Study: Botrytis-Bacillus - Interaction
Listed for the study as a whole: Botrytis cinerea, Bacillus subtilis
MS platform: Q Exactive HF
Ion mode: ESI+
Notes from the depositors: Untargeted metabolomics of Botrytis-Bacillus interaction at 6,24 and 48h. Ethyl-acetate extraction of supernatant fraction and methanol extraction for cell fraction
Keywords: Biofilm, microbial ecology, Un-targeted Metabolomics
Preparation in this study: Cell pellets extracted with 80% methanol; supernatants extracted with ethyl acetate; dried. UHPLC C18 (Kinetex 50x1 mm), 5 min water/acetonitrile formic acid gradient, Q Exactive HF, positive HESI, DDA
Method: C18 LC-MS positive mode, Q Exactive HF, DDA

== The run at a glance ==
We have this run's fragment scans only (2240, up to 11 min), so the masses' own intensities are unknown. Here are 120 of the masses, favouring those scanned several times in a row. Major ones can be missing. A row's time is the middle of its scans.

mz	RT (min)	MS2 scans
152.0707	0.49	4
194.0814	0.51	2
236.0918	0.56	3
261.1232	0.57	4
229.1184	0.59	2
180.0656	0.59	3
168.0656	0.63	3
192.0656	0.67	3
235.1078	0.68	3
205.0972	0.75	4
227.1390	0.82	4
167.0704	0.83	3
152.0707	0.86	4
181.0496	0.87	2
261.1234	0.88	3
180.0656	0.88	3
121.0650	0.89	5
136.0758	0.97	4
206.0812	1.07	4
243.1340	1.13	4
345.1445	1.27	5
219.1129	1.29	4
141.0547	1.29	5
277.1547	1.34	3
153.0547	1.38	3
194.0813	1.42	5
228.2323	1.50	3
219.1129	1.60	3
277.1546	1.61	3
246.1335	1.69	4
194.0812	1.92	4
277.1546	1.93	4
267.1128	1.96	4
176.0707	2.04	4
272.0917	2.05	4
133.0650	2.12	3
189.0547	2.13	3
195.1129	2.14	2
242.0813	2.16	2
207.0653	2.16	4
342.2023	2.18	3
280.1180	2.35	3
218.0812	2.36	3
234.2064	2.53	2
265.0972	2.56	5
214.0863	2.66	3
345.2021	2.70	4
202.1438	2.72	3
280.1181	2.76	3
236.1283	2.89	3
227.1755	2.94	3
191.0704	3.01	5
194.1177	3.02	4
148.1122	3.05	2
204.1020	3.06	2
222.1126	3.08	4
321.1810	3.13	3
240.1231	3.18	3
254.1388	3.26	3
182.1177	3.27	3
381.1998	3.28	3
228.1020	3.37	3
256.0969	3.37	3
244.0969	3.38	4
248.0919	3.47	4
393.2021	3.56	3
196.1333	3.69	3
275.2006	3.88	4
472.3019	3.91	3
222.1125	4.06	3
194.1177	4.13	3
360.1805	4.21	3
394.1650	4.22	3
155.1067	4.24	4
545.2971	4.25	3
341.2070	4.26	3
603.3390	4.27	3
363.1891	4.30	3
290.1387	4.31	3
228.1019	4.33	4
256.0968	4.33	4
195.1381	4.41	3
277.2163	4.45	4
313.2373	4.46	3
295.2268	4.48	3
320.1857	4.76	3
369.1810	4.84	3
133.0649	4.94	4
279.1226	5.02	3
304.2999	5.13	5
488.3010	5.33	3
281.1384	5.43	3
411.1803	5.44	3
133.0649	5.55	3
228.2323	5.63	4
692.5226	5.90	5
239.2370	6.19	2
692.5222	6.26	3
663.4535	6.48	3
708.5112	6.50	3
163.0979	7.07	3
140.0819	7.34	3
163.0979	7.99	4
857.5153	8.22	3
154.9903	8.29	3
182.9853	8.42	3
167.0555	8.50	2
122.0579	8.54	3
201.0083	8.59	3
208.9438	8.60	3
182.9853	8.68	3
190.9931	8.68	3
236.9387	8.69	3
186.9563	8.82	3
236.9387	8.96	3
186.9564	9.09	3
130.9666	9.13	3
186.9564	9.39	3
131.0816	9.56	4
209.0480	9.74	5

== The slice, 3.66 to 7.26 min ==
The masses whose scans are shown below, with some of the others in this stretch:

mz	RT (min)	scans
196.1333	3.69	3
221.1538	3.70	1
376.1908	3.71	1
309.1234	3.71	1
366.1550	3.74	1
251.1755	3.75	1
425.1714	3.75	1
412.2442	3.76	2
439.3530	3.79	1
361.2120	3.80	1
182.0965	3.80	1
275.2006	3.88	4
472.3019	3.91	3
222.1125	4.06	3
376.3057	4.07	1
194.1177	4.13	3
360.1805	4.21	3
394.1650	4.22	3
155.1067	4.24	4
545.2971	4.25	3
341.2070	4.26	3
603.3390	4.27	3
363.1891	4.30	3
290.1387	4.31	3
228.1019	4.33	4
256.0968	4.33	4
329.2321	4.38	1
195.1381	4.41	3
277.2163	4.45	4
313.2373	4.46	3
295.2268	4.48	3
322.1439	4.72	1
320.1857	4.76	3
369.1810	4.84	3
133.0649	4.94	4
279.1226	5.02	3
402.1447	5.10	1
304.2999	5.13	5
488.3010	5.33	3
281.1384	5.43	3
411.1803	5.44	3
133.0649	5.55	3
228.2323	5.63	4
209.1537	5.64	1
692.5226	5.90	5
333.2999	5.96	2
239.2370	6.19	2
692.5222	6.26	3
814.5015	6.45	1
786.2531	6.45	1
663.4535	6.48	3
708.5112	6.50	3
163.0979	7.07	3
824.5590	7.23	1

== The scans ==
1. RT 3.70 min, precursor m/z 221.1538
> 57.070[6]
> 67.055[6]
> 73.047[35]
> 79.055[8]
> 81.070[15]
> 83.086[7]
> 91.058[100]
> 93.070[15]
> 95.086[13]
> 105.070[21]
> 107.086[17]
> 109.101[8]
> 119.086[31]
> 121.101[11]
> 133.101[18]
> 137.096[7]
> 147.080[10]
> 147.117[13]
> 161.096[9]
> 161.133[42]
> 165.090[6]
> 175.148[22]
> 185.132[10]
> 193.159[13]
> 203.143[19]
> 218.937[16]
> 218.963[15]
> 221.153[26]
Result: Ion formula C14H21O2+; adduct and structure open. (p = 1.00).
Assigned peaks: 57.070 C4H9+; 67.055 C5H7+; 79.055 C6H7+; 81.070 C6H9+; 83.086 C6H11+; 93.070 C7H9+; 95.086 C7H11+; 105.070 C8H9+; 107.086 C8H11+; 109.101 C8H13+; 119.086 C9H11+; 121.101 C9H13+; 133.101 C10H13+; 137.096 C9H13O+; 147.080 C10H11O+; 147.117 C11H15+; 161.096 C11H13O+; 161.133 C12H17+; 175.148 C13H19+; 185.132 C14H17+; 193.159 C13H21O+; 203.143 C14H19O+; 221.153 precursor

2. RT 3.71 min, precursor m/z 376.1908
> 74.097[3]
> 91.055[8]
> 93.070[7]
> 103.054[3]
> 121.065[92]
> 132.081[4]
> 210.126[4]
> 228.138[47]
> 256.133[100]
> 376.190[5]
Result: Tentative composition C24H26NO3+. (p = 0.77).
Assigned peaks: 91.055 C7H7+; 93.070 C7H9+; 121.065 C8H9O+; 132.081 C9H10N+; 228.138 C15H18NO+; 256.133 C16H18NO2+; 376.190 precursor

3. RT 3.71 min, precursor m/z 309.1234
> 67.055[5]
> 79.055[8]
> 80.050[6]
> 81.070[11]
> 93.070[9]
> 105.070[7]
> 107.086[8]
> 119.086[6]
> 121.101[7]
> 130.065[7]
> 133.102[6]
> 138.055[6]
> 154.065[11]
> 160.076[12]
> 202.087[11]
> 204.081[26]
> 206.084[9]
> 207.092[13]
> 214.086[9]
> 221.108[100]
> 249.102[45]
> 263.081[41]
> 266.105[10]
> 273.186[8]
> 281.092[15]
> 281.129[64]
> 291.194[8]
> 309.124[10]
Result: Ion C18H17N2O3+, likely [M+H]+ of C18H16N2O3; structure open. (p = 0.75).
Assigned peaks: 67.055 C5H7+; 79.055 C6H7+; 80.050 C5H6N+; 81.070 C6H9+; 93.070 C7H9+; 105.070 C8H9+; 107.086 C8H11+; 119.086 C9H11+; 130.065 C9H8N+; 133.102 C10H13+; 138.055 C7H8NO2+; 154.065 C11H8N+; 160.076 C10H10NO+; 202.087 C12H12NO2+; 204.081 C15H10N+; 207.092 C14H11N2+; 214.086 C13H12NO2+; 221.108 C15H13N2+; 249.102 C16H13N2O+; 266.105 C16H14N2O2+•; 281.092 C16H13N2O3+; 281.129 C17H17N2O2+; 309.124 precursor

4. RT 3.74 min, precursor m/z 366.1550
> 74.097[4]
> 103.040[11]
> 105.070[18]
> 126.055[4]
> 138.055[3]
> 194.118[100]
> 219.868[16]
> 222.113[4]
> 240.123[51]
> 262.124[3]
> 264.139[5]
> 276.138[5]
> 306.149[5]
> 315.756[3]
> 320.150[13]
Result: Ion C18H24NO7+, likely [M+H]+ of C18H23NO7; structure open. (p = 0.82).
Assigned peaks: 103.040 C4H7O3+; 105.070 C8H9+; 126.055 C6H8NO2+; 194.118 C11H16NO2+; 222.113 C12H16NO3+; 240.123 C12H18NO4+; 320.150 C17H22NO5+

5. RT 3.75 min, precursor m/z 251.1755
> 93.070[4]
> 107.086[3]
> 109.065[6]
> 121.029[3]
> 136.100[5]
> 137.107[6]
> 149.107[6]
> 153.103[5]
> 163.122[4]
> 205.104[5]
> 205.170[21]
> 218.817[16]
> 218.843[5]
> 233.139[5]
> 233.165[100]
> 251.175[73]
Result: Ion C14H23N2O2+, likely [M+H]+ of C14H22N2O2; structure open. (p = 0.88).
Assigned peaks: 109.065 C7H9O+; 149.107 C9H13N2+; 153.103 C8H13N2O+; 205.170 C13H21N2+; 233.165 C14H21N2O+; 251.175 precursor

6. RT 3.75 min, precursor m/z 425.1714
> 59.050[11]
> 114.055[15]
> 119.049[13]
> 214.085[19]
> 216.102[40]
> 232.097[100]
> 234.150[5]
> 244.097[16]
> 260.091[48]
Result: Ion C23H25N2O6+, likely [M+H]+ of C23H24N2O6; structure open. (p = 0.83). Likely class: Carboxylic acids and derivatives.
Assigned peaks: 59.050 C3H7O+; 114.055 C5H8NO2+; 119.049 C8H7O+; 216.102 C13H14NO2+; 232.097 C13H14NO3+; 234.150 C14H20NO2+; 244.097 C14H14NO3+

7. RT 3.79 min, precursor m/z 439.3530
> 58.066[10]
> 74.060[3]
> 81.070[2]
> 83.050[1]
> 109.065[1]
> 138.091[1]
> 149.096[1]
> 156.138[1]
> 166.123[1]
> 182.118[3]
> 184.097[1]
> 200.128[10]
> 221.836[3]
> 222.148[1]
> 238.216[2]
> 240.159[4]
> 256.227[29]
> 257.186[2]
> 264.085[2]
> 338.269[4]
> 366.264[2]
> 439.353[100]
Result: [M+H]+ of C25H46N2O4; best candidate, uncertain: CC1(C)CC2(CC(C)(C)N1)OC1(CCCCCCCCCCC1)N(CC(O)CO)C2=O. (p = 0.62). Likely class: Azaspirodecane derivatives.
Assigned peaks: 58.066 C3H8N+; 74.060 C3H8NO+; 81.070 C6H9+; 83.050 C5H7O+; 109.065 C7H9O+; 149.096 C10H13O+; 156.138 C9H18NO+; 166.123 C10H16NO+; 182.118 C10H16NO2+; 200.128 C10H18NO3+; 238.216 C15H28NO+; 240.159 C13H22NO3+; 256.227 C15H30NO2+; 257.186 C13H25N2O3+; 366.264 C21H36NO4+; 439.353 precursor
Structure candidates for C25H46N2O4 [M+H]+, most likely first: CC1(C)CC2(CC(C)(C)N1)OC1(CCCCCCCCCCC1)N(CC(O)CO)C2=O (0.62); none of these (0.38)

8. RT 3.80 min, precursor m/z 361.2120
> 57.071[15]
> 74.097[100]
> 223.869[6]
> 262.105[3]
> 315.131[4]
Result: Ion C20H29N2O4+, likely [M+H]+ of C20H28N2O4; structure open. A better scan would help confirm this. (p = 0.70).
Assigned peaks: 57.071 C4H9+; 74.097 C4H12N+

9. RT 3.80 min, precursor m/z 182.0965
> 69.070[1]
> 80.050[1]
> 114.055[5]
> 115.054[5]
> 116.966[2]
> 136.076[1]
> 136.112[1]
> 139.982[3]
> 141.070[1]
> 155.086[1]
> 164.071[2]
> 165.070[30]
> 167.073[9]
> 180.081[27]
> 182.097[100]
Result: Ion formula C13H12N+; adduct and structure open.

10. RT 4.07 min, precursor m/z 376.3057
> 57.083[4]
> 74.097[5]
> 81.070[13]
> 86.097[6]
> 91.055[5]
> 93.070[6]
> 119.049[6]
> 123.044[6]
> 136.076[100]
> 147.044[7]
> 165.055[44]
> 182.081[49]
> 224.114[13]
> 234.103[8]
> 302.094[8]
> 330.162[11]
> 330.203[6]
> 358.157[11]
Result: Fragments with one fitting formula: 136.076 C8H10NO+, 123.044 C7H7O2+, 93.070 C7H9+, 86.097 C5H12N+, 81.070 C6H9+, 74.097 C4H12N+. Commonly read as 136.076 (tyrosine immonium), though other structures fit.

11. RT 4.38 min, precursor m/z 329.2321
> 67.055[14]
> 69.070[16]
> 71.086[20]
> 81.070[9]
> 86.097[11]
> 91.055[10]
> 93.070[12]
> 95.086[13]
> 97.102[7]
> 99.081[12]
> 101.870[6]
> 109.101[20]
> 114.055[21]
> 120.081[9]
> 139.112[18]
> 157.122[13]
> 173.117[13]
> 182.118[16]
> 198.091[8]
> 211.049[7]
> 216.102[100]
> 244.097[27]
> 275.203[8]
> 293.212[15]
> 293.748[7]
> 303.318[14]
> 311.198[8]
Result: Mass differences fit 2 H2O to 293.212. Fragments with one fitting formula: 139.112 C9H15O+, 120.081 C8H10N+, 114.055 C5H8NO2+, 109.101 C8H13+, 99.081 C6H11O+, 97.102 C7H13+, 95.086 C7H11+, 93.070 C7H9+, 91.055 C7H7+, 86.097 C5H12N+, 81.070 C6H9+, 71.086 C5H11+, 69.070 C5H9+, 67.055 C5H7+.

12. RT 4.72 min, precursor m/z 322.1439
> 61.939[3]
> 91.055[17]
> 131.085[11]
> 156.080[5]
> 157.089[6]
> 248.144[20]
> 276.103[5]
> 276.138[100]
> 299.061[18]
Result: Ion C20H20NO3+, likely [M+H]+ of C20H19NO3; structure open.

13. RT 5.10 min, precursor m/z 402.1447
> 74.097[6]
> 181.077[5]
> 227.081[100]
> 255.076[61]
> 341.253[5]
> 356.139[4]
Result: [M+H]+ of C23H19N3O4, probably CC(=O)c1nc(C(=O)NC(Cc2ccccc2)C(=O)O)cc2c1[nH]c1ccccc12. (p = 0.77). Likely class: Carboxylic acids and derivatives.
Assigned peaks: 181.077 C12H9N2+; 227.081 C13H11N2O2+; 255.076 C14H11N2O3+
Structure candidates for C23H19N3O4 [M+H]+, most likely first: CC(=O)c1nc(C(=O)NC(Cc2ccccc2)C(=O)O)cc2c1[nH]c1ccccc12 (0.77); none of these (0.23)

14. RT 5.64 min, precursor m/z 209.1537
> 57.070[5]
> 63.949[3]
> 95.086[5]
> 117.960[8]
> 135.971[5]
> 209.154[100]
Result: Ion C13H21O2+, likely [M+H]+ of C13H20O2; structure open.

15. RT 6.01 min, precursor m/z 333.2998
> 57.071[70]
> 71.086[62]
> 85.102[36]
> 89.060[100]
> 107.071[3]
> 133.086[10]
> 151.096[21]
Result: [M+H]+ of C19H40O4; a weak lead is 2-[2-(2-tridecoxyethoxy)ethoxy]ethanol, CCCCCCCCCCCCCOCCOCCOCCO or something close to it. (p = 0.65). Likely class: Organooxygen compounds.
Assigned peaks: 57.071 C4H9+; 71.086 C5H11+; 85.102 C6H13+; 151.096 C6H15O4+

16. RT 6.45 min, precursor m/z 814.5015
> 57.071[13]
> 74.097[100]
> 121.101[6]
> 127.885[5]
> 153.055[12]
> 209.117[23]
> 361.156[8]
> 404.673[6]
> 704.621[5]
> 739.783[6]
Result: Fragments with one fitting formula: 153.055 C8H9O3+, 74.097 C4H12N+.

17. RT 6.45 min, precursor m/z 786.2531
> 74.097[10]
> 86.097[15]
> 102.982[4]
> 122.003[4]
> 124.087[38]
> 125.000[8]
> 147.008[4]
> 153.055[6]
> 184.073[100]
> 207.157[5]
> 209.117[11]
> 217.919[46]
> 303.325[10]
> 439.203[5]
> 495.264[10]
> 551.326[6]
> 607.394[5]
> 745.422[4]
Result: Fragments with one fitting formula: 124.087 C6H10N3+, 86.097 C5H12N+, 74.097 C4H12N+.

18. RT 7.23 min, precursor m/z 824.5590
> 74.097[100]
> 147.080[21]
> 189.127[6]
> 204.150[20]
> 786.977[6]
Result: Fragments with one fitting formula: 147.080 C10H11O+, 74.097 C4H12N+.

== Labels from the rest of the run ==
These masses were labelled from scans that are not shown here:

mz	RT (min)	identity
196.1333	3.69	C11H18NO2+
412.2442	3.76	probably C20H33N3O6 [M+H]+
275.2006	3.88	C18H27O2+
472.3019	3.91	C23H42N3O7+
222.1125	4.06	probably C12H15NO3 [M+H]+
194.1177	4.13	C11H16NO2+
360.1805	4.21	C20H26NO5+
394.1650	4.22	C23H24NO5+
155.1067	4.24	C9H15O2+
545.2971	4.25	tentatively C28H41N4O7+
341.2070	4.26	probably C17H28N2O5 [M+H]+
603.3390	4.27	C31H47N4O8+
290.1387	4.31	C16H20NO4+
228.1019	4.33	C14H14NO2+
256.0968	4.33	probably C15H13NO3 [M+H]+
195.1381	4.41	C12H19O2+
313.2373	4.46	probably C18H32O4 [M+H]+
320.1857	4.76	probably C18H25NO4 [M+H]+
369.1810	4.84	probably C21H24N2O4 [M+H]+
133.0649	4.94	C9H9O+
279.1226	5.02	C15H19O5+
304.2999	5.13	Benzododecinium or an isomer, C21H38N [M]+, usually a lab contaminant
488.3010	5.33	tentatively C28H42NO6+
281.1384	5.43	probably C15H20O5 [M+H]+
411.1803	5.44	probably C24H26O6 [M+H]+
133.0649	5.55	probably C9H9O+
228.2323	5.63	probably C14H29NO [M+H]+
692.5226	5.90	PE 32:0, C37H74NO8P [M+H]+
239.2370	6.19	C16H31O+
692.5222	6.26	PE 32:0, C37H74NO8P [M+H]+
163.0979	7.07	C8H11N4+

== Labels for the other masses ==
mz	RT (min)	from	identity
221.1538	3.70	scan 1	C14H21O2+
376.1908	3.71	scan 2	tentatively C24H26NO3+
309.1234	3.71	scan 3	probably C18H16N2O3 [M+H]+
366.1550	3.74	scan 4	probably C18H23NO7 [M+H]+
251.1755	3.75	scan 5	probably C14H22N2O2 [M+H]+
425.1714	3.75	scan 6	probably C23H24N2O6 [M+H]+
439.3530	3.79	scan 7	tentatively CC1(C)CC2(CC(C)(C)N1)OC1(CCCCCCCCCCC1)N(CC(O)CO)C2=O, C25H46N2O4 [M+H]+, usually a lab contaminant
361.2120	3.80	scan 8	probably C20H28N2O4 [M+H]+
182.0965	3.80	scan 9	probably C13H12N+
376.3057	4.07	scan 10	unknown
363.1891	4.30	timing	probably [M+Na]+ of the molecule that gives 341.2070 (C17H28N2O5)
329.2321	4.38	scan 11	unknown
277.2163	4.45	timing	probably [M+H-2H2O]+ of the molecule that gives 313.2373 (C18H32O4)
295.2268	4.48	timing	probably [M+H-H2O]+ of the molecule that gives 313.2373 (C18H32O4)
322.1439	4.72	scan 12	probably C20H19NO3 [M+H]+
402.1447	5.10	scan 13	likely CC(=O)c1nc(C(=O)NC(Cc2ccccc2)C(=O)O)cc2c1[nH]c1ccccc12, C23H19N3O4 [M+H]+
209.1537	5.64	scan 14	probably C13H20O2 [M+H]+
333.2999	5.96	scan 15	tentatively 2-[2-(2-tridecoxyethoxy)ethoxy]ethanol or an isomer, C19H40O4 [M+H]+, usually a lab contaminant
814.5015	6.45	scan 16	unknown
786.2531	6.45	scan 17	unknown
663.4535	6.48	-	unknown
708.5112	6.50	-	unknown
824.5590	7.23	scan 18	unknown

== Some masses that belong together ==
- At 4.26 min, 2 masses probably come from one molecule, C17H28N2O5: 341.2070 [M+H]+ and 363.1891 [M+Na]+.
- At 4.46 min, 3 masses probably come from one molecule, C18H32O4: 313.2373 [M+H]+, 295.2268 [M+H-H2O]+ and 277.2163 [M+H-2H2O]+.